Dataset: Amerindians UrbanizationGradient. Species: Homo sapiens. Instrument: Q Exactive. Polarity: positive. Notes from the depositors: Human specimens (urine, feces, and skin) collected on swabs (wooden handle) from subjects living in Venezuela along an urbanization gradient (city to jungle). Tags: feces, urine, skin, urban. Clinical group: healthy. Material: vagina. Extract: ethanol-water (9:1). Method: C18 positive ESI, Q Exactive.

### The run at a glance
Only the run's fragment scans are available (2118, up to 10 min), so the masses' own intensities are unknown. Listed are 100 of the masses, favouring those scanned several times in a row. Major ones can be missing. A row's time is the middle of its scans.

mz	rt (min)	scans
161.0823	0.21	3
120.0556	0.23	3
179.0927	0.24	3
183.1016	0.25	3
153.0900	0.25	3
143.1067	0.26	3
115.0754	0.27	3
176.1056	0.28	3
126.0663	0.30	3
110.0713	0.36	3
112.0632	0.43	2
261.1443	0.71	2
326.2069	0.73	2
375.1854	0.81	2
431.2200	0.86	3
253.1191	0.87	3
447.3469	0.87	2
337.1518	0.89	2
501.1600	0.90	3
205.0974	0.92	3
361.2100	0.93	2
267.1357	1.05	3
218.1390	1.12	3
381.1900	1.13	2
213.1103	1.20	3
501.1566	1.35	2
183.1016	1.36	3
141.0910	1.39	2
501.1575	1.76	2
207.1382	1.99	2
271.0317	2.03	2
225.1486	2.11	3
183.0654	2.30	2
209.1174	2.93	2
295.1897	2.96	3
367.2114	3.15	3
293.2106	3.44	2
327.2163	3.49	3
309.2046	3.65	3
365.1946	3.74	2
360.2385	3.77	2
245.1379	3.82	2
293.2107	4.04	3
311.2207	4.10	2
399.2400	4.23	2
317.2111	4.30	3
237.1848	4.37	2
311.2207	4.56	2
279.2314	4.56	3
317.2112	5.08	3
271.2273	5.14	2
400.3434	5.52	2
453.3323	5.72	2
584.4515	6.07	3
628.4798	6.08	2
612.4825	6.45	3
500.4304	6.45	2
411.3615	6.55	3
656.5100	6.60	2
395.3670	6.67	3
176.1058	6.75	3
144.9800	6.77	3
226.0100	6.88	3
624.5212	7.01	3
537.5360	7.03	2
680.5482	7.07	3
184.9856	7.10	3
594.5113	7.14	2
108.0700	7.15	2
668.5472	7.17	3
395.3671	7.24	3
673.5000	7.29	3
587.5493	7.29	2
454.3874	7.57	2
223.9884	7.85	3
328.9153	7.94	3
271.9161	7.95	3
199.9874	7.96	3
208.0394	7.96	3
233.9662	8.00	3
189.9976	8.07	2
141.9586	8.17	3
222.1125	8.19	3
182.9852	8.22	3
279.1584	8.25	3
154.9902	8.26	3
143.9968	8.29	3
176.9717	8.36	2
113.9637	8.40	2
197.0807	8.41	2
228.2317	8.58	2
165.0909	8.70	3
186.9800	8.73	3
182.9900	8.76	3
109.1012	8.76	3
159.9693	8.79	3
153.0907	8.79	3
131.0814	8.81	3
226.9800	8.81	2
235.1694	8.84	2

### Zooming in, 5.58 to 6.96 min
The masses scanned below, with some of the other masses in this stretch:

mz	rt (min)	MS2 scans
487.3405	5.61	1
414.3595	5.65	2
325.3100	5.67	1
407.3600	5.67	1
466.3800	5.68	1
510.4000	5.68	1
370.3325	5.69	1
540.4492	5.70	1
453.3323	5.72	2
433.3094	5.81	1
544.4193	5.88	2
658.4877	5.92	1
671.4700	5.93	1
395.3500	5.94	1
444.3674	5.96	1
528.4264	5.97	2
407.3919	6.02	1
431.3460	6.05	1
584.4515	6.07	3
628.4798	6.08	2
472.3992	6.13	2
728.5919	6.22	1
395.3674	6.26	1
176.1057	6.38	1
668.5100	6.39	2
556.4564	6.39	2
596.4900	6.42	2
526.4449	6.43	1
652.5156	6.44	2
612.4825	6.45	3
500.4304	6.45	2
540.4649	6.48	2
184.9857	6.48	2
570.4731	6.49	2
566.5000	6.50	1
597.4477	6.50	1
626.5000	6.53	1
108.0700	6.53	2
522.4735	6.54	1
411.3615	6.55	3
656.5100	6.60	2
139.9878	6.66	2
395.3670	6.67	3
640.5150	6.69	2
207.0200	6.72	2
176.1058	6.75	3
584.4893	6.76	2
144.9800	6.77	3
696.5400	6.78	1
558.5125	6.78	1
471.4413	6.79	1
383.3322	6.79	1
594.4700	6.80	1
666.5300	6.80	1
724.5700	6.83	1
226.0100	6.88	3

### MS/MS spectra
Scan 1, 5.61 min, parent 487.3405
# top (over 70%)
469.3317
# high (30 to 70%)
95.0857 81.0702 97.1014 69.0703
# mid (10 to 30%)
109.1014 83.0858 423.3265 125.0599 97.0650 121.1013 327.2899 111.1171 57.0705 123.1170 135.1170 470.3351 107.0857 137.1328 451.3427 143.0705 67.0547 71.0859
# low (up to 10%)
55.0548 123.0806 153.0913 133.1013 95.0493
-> Ion formula probably C30H47O5+. Another ion of the same compound would help confirm this.
Peak assignments:
m/z 469.3317 C30H45O4+
m/z 423.3265 C29H43O2+
m/z 327.2899 C20H39O3+
m/z 153.0913 C9H13O2+
m/z 143.0705 C7H11O3+
m/z 137.1328 C10H17+
m/z 135.1170 C10H15+
m/z 125.0599 C7H9O2+
m/z 123.1170 C9H15+
m/z 123.0806 C8H11O+
m/z 111.1171 C8H15+
m/z 109.1014 C8H13+
m/z 107.0857 C8H11+
m/z 97.1014 C7H13+
m/z 97.0650 C6H9O+
m/z 95.0857 C7H11+
m/z 95.0493 C6H7O+
m/z 83.0858 C6H11+
m/z 81.0702 C6H9+
m/z 71.0859 C5H11+
m/z 69.0703 C5H9+
m/z 67.0547 C5H7+
m/z 57.0705 C4H9+
m/z 55.0548 C4H7+

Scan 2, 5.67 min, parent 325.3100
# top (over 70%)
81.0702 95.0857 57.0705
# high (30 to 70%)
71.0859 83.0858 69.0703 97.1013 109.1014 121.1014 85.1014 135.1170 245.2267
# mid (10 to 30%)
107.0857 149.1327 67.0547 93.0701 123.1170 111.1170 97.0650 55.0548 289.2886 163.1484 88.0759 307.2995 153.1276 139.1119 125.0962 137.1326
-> Probably FA 21:1, C21H40O2, as [M+H]+.
Peak assignments:
m/z 307.2995 C21H39O+
m/z 289.2886 C21H37+
m/z 245.2267 C18H29+
m/z 163.1484 C12H19+
m/z 153.1276 C10H17O+
m/z 149.1327 C11H17+
m/z 139.1119 C9H15O+
m/z 137.1326 C10H17+
m/z 135.1170 C10H15+
m/z 125.0962 C8H13O+
m/z 123.1170 C9H15+
m/z 111.1170 C8H15+
m/z 109.1014 C8H13+
m/z 107.0857 C8H11+
m/z 97.1013 C7H13+
m/z 97.0650 C6H9O+
m/z 95.0857 C7H11+
m/z 93.0701 C7H9+
m/z 85.1014 C6H13+
m/z 83.0858 C6H11+
m/z 81.0702 C6H9+
m/z 71.0859 C5H11+
m/z 69.0703 C5H9+
m/z 67.0547 C5H7+
m/z 57.0705 C4H9+
m/z 55.0548 C4H7+

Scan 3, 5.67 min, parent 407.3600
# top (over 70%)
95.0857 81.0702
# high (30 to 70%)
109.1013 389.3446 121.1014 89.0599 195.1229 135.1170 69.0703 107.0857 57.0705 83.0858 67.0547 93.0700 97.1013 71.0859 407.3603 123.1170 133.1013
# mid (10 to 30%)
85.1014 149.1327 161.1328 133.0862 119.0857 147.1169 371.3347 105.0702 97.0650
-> By mass alone: 161.1328 C12H17+, 149.1327 C11H17+, 147.1169 C11H15+, 135.1170 C10H15+, 123.1170 C9H15+, 119.0857 C9H11+, 109.1013 C8H13+, 107.0857 C8H11+, 105.0702 C8H9+, 97.1013 C7H13+, 95.0857 C7H11+, 93.0700 C7H9+, 89.0599 C4H9O2+, 85.1014 C6H13+, 83.0858 C6H11+, 81.0702 C6H9+, 71.0859 C5H11+, 69.0703 C5H9+, 67.0547 C5H7+, 57.0705 C4H9+. Commonly read as 89.0599 (polyethylene glycol unit), though other structures fit.

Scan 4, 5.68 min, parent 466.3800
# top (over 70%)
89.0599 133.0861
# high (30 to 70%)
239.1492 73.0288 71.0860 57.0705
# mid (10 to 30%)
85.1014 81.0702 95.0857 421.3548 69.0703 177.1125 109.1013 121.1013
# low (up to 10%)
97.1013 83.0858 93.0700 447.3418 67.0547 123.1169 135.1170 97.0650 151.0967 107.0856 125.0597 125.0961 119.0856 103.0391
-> By mass alone: 135.1170 C10H15+, 123.1169 C9H15+, 119.0856 C9H11+, 109.1013 C8H13+, 107.0856 C8H11+, 103.0391 C4H7O3+, 97.1013 C7H13+, 95.0857 C7H11+, 93.0700 C7H9+, 89.0599 C4H9O2+, 85.1014 C6H13+, 83.0858 C6H11+, 81.0702 C6H9+, 73.0288 C3H5O2+, 71.0860 C5H11+, 69.0703 C5H9+, 67.0547 C5H7+, 57.0705 C4H9+. Commonly read as 89.0599 (polyethylene glycol unit), though other structures fit.

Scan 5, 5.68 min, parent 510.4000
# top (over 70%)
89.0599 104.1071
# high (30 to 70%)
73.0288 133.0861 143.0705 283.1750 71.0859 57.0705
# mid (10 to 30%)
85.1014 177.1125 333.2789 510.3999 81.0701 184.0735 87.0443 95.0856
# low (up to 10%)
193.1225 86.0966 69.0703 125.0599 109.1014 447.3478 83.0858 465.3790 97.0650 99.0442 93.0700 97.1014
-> Composition C26H56NO8+; not identified further.
Peak assignments:
m/z 510.3999 C26H56NO8+ (precursor)
m/z 465.3790 C25H53O7+
m/z 283.1750 C12H27O7+
m/z 193.1225 C12H17O2+
m/z 177.1125 C8H17O4+
m/z 143.0705 C7H11O3+
m/z 125.0599 C7H9O2+
m/z 109.1014 C8H13+
m/z 99.0442 C5H7O2+
m/z 97.1014 C7H13+
m/z 97.0650 C6H9O+
m/z 95.0856 C7H11+
m/z 93.0700 C7H9+
m/z 89.0599 C4H9O2+
m/z 87.0443 C4H7O2+
m/z 85.1014 C6H13+
m/z 83.0858 C6H11+
m/z 81.0701 C6H9+
m/z 73.0288 C3H5O2+
m/z 71.0859 C5H11+
m/z 69.0703 C5H9+
m/z 57.0705 C4H9+

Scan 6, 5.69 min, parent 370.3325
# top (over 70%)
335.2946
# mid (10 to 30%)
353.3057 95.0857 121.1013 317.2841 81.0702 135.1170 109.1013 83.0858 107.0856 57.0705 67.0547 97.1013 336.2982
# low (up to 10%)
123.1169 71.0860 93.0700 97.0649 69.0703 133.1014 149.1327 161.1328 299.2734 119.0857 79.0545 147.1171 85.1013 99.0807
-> Ion C22H44NO3+, likely [M+NH4]+ of C22H40O3; structure open.
Peak assignments:
m/z 353.3057 C22H41O3+
m/z 335.2946 C22H39O2+
m/z 317.2841 C22H37O+
m/z 299.2734 C22H35+
m/z 161.1328 C12H17+
m/z 149.1327 C11H17+
m/z 147.1171 C11H15+
m/z 135.1170 C10H15+
m/z 123.1169 C9H15+
m/z 119.0857 C9H11+
m/z 109.1013 C8H13+
m/z 107.0856 C8H11+
m/z 99.0807 C6H11O+
m/z 97.1013 C7H13+
m/z 97.0649 C6H9O+
m/z 95.0857 C7H11+
m/z 93.0700 C7H9+
m/z 85.1013 C6H13+
m/z 83.0858 C6H11+
m/z 81.0702 C6H9+
m/z 79.0545 C6H7+
m/z 71.0860 C5H11+
m/z 69.0703 C5H9+
m/z 67.0547 C5H7+
m/z 57.0705 C4H9+

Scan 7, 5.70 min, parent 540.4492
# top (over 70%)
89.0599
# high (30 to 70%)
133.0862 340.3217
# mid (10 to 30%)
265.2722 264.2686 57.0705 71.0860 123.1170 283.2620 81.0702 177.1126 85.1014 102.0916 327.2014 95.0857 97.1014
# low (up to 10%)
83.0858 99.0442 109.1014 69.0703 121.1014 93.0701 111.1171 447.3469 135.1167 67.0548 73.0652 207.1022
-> Composition C28H62NO8+; not identified further. Class: Organooxygen compounds.
Peak assignments:
m/z 327.2014 C14H31O8+
m/z 283.2620 C18H35O2+
m/z 264.2686 C18H34N+
m/z 207.1022 C12H15O3+
m/z 135.1167 C10H15+
m/z 123.1170 C9H15+
m/z 111.1171 C8H15+
m/z 109.1014 C8H13+
m/z 99.0442 C5H7O2+
m/z 97.1014 C7H13+
m/z 95.0857 C7H11+
m/z 93.0701 C7H9+
m/z 85.1014 C6H13+
m/z 83.0858 C6H11+
m/z 81.0702 C6H9+
m/z 73.0652 C4H9O+
m/z 71.0860 C5H11+
m/z 69.0703 C5H9+
m/z 67.0548 C5H7+
m/z 57.0705 C4H9+

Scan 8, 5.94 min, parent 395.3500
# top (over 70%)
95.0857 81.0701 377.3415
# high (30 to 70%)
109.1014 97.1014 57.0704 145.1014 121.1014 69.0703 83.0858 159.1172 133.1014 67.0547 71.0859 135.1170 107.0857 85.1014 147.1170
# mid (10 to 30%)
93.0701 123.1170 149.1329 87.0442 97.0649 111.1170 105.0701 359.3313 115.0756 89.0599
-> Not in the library, but it fragments like FA 22:1 offset by +56.0262 = +C3H4O. Ion C25H47O3+, neutral C25H46O3. Treat the relationship as a lead only.
Peak assignments:
m/z 377.3415 C25H45O2+
m/z 359.3313 C25H43O+
m/z 149.1329 C11H17+
m/z 135.1170 C10H15+
m/z 123.1170 C9H15+
m/z 111.1170 C8H15+
m/z 109.1014 C8H13+
m/z 107.0857 C8H11+
m/z 97.1014 C7H13+
m/z 97.0649 C6H9O+
m/z 95.0857 C7H11+
m/z 93.0701 C7H9+
m/z 85.1014 C6H13+
m/z 83.0858 C6H11+
m/z 81.0701 C6H9+
m/z 71.0859 C5H11+
m/z 69.0703 C5H9+
m/z 67.0547 C5H7+
m/z 57.0704 C4H9+

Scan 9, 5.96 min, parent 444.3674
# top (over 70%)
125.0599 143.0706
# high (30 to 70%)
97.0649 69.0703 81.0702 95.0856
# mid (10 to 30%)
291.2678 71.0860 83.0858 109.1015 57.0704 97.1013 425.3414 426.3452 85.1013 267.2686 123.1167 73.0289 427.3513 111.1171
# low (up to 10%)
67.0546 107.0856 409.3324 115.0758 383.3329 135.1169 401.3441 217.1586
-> Ion C25H50NO5+, likely [M+NH4]+ of C25H46O5; structure open.
Peak assignments:
m/z 409.3324 C25H45O4+
m/z 267.2686 C18H35O+
m/z 217.1586 C15H21O+
m/z 143.0706 C7H11O3+
m/z 135.1169 C10H15+
m/z 125.0599 C7H9O2+
m/z 123.1167 C9H15+
m/z 115.0758 C6H11O2+
m/z 111.1171 C8H15+
m/z 109.1015 C8H13+
m/z 107.0856 C8H11+
m/z 97.1013 C7H13+
m/z 97.0649 C6H9O+
m/z 95.0856 C7H11+
m/z 85.1013 C6H13+
m/z 83.0858 C6H11+
m/z 81.0702 C6H9+
m/z 73.0289 C3H5O2+
m/z 71.0860 C5H11+
m/z 69.0703 C5H9+
m/z 67.0546 C5H7+
m/z 57.0704 C4H9+

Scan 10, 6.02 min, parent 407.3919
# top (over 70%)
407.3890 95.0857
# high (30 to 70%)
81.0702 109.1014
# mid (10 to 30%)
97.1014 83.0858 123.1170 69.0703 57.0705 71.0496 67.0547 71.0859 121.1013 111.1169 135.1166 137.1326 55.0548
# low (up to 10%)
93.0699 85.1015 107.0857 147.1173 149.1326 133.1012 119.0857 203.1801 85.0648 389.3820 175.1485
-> By mass alone: 149.1326 C11H17+, 147.1173 C11H15+, 137.1326 C10H17+, 135.1166 C10H15+, 123.1170 C9H15+, 119.0857 C9H11+, 111.1169 C8H15+, 109.1014 C8H13+, 107.0857 C8H11+, 97.1014 C7H13+, 95.0857 C7H11+, 93.0699 C7H9+, 85.1015 C6H13+, 83.0858 C6H11+, 81.0702 C6H9+, 71.0859 C5H11+, 71.0496 C4H7O+, 69.0703 C5H9+, 67.0547 C5H7+, 57.0705 C4H9+, 55.0548 C4H7+.

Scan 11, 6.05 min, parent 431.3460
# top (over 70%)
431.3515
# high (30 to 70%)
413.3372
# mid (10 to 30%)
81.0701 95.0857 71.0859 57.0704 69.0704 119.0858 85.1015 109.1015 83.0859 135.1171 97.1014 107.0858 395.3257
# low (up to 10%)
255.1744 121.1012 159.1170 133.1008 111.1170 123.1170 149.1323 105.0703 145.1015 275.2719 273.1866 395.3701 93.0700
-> Ion C23H47N2O5+; neutral C23H46N2O5, RDBE 2; structure open.
Peak assignments:
m/z 431.3515 C23H47N2O5+ (precursor)
m/z 413.3372 C23H45N2O4+
m/z 395.3257 C23H43N2O3+
m/z 159.1170 C12H15+
m/z 149.1323 C11H17+
m/z 145.1015 C11H13+
m/z 135.1171 C10H15+
m/z 123.1170 C9H15+
m/z 119.0858 C9H11+
m/z 111.1170 C8H15+
m/z 109.1015 C8H13+
m/z 107.0858 C8H11+
m/z 105.0703 C8H9+
m/z 97.1014 C7H13+
m/z 95.0857 C7H11+
m/z 93.0700 C7H9+
m/z 85.1015 C6H13+
m/z 83.0859 C6H11+
m/z 81.0701 C6H9+
m/z 71.0859 C5H11+
m/z 69.0704 C5H9+
m/z 57.0704 C4H9+

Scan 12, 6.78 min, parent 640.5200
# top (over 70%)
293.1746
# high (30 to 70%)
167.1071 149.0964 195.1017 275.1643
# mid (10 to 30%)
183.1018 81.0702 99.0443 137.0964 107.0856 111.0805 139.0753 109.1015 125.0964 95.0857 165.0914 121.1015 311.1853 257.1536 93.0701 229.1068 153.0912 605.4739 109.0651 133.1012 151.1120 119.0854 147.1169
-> By mass alone: 147.1169 C11H15+, 119.0854 C9H11+, 109.1015 C8H13+, 109.0651 C7H9O+, 107.0856 C8H11+, 95.0857 C7H11+, 93.0701 C7H9+, 81.0702 C6H9+.

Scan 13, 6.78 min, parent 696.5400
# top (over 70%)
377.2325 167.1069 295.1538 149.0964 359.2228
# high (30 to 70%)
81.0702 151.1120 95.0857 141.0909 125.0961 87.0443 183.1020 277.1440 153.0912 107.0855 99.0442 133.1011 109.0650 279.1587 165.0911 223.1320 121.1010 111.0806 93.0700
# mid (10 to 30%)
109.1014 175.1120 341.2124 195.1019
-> Formula candidates: C40H74NO8+, score 0.75. The first would be C40H73NO8 as [M+H]+. If C40H74NO8+: fragments: 377.2325 C22H33O5+, 359.2228 C22H31O4+, 341.2124 C22H29O3+, 295.1538 C16H23O5+, 279.1587 C16H23O4+, 277.1440 C16H21O4+, 223.1320 C13H19O3+, 195.1019 C11H15O3+, 183.1020 C10H15O3+, 175.1120 C12H15O+, 167.1069 C10H15O2+, 165.0911 C10H13O2+, 153.0912 C9H13O2+, 151.1120 C10H15O+, 149.0964 C10H13O+, 141.0909 C8H13O2+, 125.0961 C8H13O+, 111.0806 C7H11O+, 109.1014 C8H13+, 109.0650 C7H9O+, 107.0855 C8H11+, 99.0442 C5H7O2+, 95.0857 C7H11+, 93.0700 C7H9+, 87.0443 C4H7O2+, 81.0702 C6H9+.

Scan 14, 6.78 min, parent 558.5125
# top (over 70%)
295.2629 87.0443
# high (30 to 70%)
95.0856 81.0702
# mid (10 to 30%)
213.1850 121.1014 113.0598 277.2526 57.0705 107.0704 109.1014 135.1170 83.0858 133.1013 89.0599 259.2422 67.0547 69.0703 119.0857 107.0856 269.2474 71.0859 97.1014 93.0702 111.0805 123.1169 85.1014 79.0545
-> Ion formula probably C33H68NO5+.
Peak assignments:
m/z 295.2629 C19H35O2+
m/z 277.2526 C19H33O+
m/z 269.2474 C17H33O2+
m/z 259.2422 C19H31+
m/z 213.1850 C13H25O2+
m/z 135.1170 C10H15+
m/z 123.1169 C9H15+
m/z 119.0857 C9H11+
m/z 113.0598 C6H9O2+
m/z 111.0805 C7H11O+
m/z 109.1014 C8H13+
m/z 107.0856 C8H11+
m/z 107.0704 C4H11O3+
m/z 97.1014 C7H13+
m/z 95.0856 C7H11+
m/z 93.0702 C7H9+
m/z 87.0443 C4H7O2+
m/z 85.1014 C6H13+
m/z 83.0858 C6H11+
m/z 81.0702 C6H9+
m/z 79.0545 C6H7+
m/z 71.0859 C5H11+
m/z 69.0703 C5H9+
m/z 67.0547 C5H7+
m/z 57.0705 C4H9+

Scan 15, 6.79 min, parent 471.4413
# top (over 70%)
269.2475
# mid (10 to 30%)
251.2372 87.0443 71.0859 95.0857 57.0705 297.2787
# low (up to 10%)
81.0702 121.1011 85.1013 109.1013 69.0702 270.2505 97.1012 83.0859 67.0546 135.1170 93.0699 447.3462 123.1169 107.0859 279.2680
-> Formula candidates: C29H59O4+, score 0.87. The first would be C29H58O4 as [M+H]+. If C29H59O4+: fragment formulas: 297.2787 C19H37O2+, 269.2475 C17H33O2+, 251.2372 C17H31O+, 135.1170 C10H15+, 109.1013 C8H13+, 97.1012 C7H13+, 95.0857 C7H11+, 87.0443 C4H7O2+, 85.1013 C6H13+, 83.0859 C6H11+, 81.0702 C6H9+, 71.0859 C5H11+, 69.0702 C5H9+, 67.0546 C5H7+, 57.0705 C4H9+.

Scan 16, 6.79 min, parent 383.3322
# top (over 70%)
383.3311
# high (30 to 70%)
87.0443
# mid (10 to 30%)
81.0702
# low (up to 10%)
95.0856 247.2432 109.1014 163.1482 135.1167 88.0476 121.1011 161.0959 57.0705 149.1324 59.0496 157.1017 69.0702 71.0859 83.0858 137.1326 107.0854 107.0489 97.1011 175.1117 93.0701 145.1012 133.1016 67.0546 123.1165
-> Composition C27H43O+; not identified further. Class: Steroids and steroid derivatives.
Possible structures for C27H42O [M+H]+ (probability):
3,5-cholestadien-7-one, CC(C)CCCC(C)C1CCC2C3C(=O)C=C4C=CCCC4(C)C3CCC12C 0.21
Cholest-4,6-Dien-3-One, CC(C)CCCC(C)C1CCC2C3C=CC4=CC(=O)CCC4(C)C3CCC12C 0.10
other 0.69
Peak assignments:
m/z 383.3311 C27H43O+ (precursor)
m/z 247.2432 C18H31+
m/z 175.1117 C12H15O+
m/z 163.1482 C12H19+
m/z 161.0959 C11H13O+
m/z 157.1017 C12H13+
m/z 149.1324 C11H17+
m/z 145.1012 C11H13+
m/z 137.1326 C10H17+
m/z 135.1167 C10H15+
m/z 109.1014 C8H13+
m/z 107.0854 C8H11+
m/z 107.0489 C7H7O+
m/z 97.1011 C7H13+
m/z 95.0856 C7H11+
m/z 93.0701 C7H9+
m/z 83.0858 C6H11+
m/z 81.0702 C6H9+
m/z 71.0859 C5H11+
m/z 69.0702 C5H9+
m/z 67.0546 C5H7+
m/z 59.0496 C3H7O+
m/z 57.0705 C4H9+

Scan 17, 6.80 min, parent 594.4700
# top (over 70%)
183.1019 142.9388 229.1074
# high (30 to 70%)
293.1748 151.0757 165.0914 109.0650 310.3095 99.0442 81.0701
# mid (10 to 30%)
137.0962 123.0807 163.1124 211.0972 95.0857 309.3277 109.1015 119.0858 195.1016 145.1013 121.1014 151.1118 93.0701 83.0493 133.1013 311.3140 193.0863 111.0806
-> By mass alone: 163.1124 C11H15O+, 145.1013 C11H13+, 119.0858 C9H11+, 109.1015 C8H13+, 95.0857 C7H11+, 93.0701 C7H9+, 81.0701 C6H9+.

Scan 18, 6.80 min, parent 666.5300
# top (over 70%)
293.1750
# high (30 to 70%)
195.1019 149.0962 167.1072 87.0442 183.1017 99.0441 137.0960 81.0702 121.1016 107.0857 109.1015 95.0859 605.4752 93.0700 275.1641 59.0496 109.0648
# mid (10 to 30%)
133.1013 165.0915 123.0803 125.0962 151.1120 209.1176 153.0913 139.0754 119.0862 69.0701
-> Ion C39H72NO7+, likely [M+NH4]+ of C39H68O7; structure open. A better scan would help confirm this.
Possible structures for C39H68O7 [M+NH4]+ (probability):
Uvaricin, CCCCCCCCCCC(OC(C)=O)C1CCC(C2CCC(C(O)CCCCCCCCCCCCC3=CC(C)OC3=O)O2)O1 0.19
CCCCCCCCCCCCC=CCCC(O)C1CCC(C2CCC(CCCCCCC(O)CC3=CC(C)OC3=O)O2)OCO1 0.04
other 0.77
Peak assignments:
m/z 605.4752 C37H65O6+
m/z 293.1750 C17H25O4+
m/z 275.1641 C17H23O3+
m/z 209.1176 C12H17O3+
m/z 195.1019 C11H15O3+
m/z 183.1017 C10H15O3+
m/z 167.1072 C10H15O2+
m/z 165.0915 C10H13O2+
m/z 153.0913 C9H13O2+
m/z 151.1120 C10H15O+
m/z 149.0962 C10H13O+
m/z 139.0754 C8H11O2+
m/z 137.0960 C9H13O+
m/z 125.0962 C8H13O+
m/z 123.0803 C8H11O+
m/z 119.0862 C9H11+
m/z 109.1015 C8H13+
m/z 109.0648 C7H9O+
m/z 107.0857 C8H11+
m/z 99.0441 C5H7O2+
m/z 95.0859 C7H11+
m/z 93.0700 C7H9+
m/z 87.0442 C4H7O2+
m/z 81.0702 C6H9+
m/z 69.0701 C5H9+
m/z 59.0496 C3H7O+

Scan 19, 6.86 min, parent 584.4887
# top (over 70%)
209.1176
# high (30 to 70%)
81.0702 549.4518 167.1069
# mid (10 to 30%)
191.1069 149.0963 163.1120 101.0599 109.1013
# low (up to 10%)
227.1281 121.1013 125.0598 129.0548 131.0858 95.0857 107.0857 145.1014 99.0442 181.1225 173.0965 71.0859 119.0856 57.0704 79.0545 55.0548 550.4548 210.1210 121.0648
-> Losses from the precursor: H2O + NH3 to 549.4518. Formula candidates: C34H66NO6+, score 0.82. The first would be C34H62O6 as [M+NH4]+. If C34H66NO6+: assigned ions: 549.4518 C34H61O5+, 227.1281 C12H19O4+, 209.1176 C12H17O3+, 191.1069 C12H15O2+, 181.1225 C11H17O2+, 173.0965 C12H13O+, 167.1069 C10H15O2+, 163.1120 C11H15O+, 149.0963 C10H13O+, 145.1014 C11H13+, 131.0858 C10H11+, 129.0548 C6H9O3+, 125.0598 C7H9O2+, 121.0648 C8H9O+, 119.0856 C9H11+, 109.1013 C8H13+, 107.0857 C8H11+, 101.0599 C5H9O2+, 99.0442 C5H7O2+, 95.0857 C7H11+, 81.0702 C6H9+, 79.0545 C6H7+, 71.0859 C5H11+, 57.0704 C4H9+, 55.0548 C4H7+.

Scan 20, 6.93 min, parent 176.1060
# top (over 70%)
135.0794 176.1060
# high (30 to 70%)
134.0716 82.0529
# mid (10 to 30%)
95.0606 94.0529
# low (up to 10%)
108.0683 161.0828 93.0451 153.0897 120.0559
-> Not annotated.

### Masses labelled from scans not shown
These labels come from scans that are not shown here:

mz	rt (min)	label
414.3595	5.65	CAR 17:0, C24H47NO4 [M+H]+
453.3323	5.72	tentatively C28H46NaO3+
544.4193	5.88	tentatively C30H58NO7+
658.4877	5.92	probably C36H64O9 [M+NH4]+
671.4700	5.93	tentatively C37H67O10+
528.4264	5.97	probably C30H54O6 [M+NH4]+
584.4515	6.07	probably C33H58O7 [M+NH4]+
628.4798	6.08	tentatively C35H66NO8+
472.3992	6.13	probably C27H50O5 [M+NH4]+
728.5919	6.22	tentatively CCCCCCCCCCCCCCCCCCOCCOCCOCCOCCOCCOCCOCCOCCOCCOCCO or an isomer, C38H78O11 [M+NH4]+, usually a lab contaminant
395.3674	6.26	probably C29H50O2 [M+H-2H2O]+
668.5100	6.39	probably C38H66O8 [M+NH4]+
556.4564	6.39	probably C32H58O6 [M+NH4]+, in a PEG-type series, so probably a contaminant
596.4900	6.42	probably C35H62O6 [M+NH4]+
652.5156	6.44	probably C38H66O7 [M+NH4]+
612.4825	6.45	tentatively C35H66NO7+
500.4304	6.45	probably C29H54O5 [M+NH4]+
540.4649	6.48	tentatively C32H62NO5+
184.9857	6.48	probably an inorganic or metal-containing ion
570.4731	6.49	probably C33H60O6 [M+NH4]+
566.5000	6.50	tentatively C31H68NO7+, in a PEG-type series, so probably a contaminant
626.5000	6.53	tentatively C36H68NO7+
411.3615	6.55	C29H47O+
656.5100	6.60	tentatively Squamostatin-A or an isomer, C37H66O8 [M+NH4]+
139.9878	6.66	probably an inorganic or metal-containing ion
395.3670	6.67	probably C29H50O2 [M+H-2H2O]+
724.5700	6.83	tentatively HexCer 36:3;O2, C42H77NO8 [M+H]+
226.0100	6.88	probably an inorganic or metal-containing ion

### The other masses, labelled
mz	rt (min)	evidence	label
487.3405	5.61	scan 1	tentatively C30H47O5+
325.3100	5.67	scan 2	likely FA 21:1, C21H40O2 [M+H]+
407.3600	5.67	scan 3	not assigned
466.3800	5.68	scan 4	not assigned
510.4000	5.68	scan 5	C26H56NO8+
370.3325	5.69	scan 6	probably C22H40O3 [M+NH4]+
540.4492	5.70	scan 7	C28H62NO8+
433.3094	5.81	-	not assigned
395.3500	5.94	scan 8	C25H47O3+
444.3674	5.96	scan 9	probably C25H46O5 [M+NH4]+
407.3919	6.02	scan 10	not assigned
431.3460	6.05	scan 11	C23H47N2O5+
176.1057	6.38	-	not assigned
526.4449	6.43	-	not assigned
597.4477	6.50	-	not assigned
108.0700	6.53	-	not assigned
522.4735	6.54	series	probably a PEG-type polymer or detergent, in a series 44.026 Da apart in neutral mass
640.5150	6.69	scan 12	not assigned
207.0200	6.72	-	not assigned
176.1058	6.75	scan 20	not assigned
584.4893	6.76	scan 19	not assigned
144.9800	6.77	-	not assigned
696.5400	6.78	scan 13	not assigned
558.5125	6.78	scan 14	tentatively C33H68NO5+
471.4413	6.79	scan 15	not assigned
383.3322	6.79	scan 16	C27H43O+
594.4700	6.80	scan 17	not assigned
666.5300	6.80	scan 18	probably C39H68O7 [M+NH4]+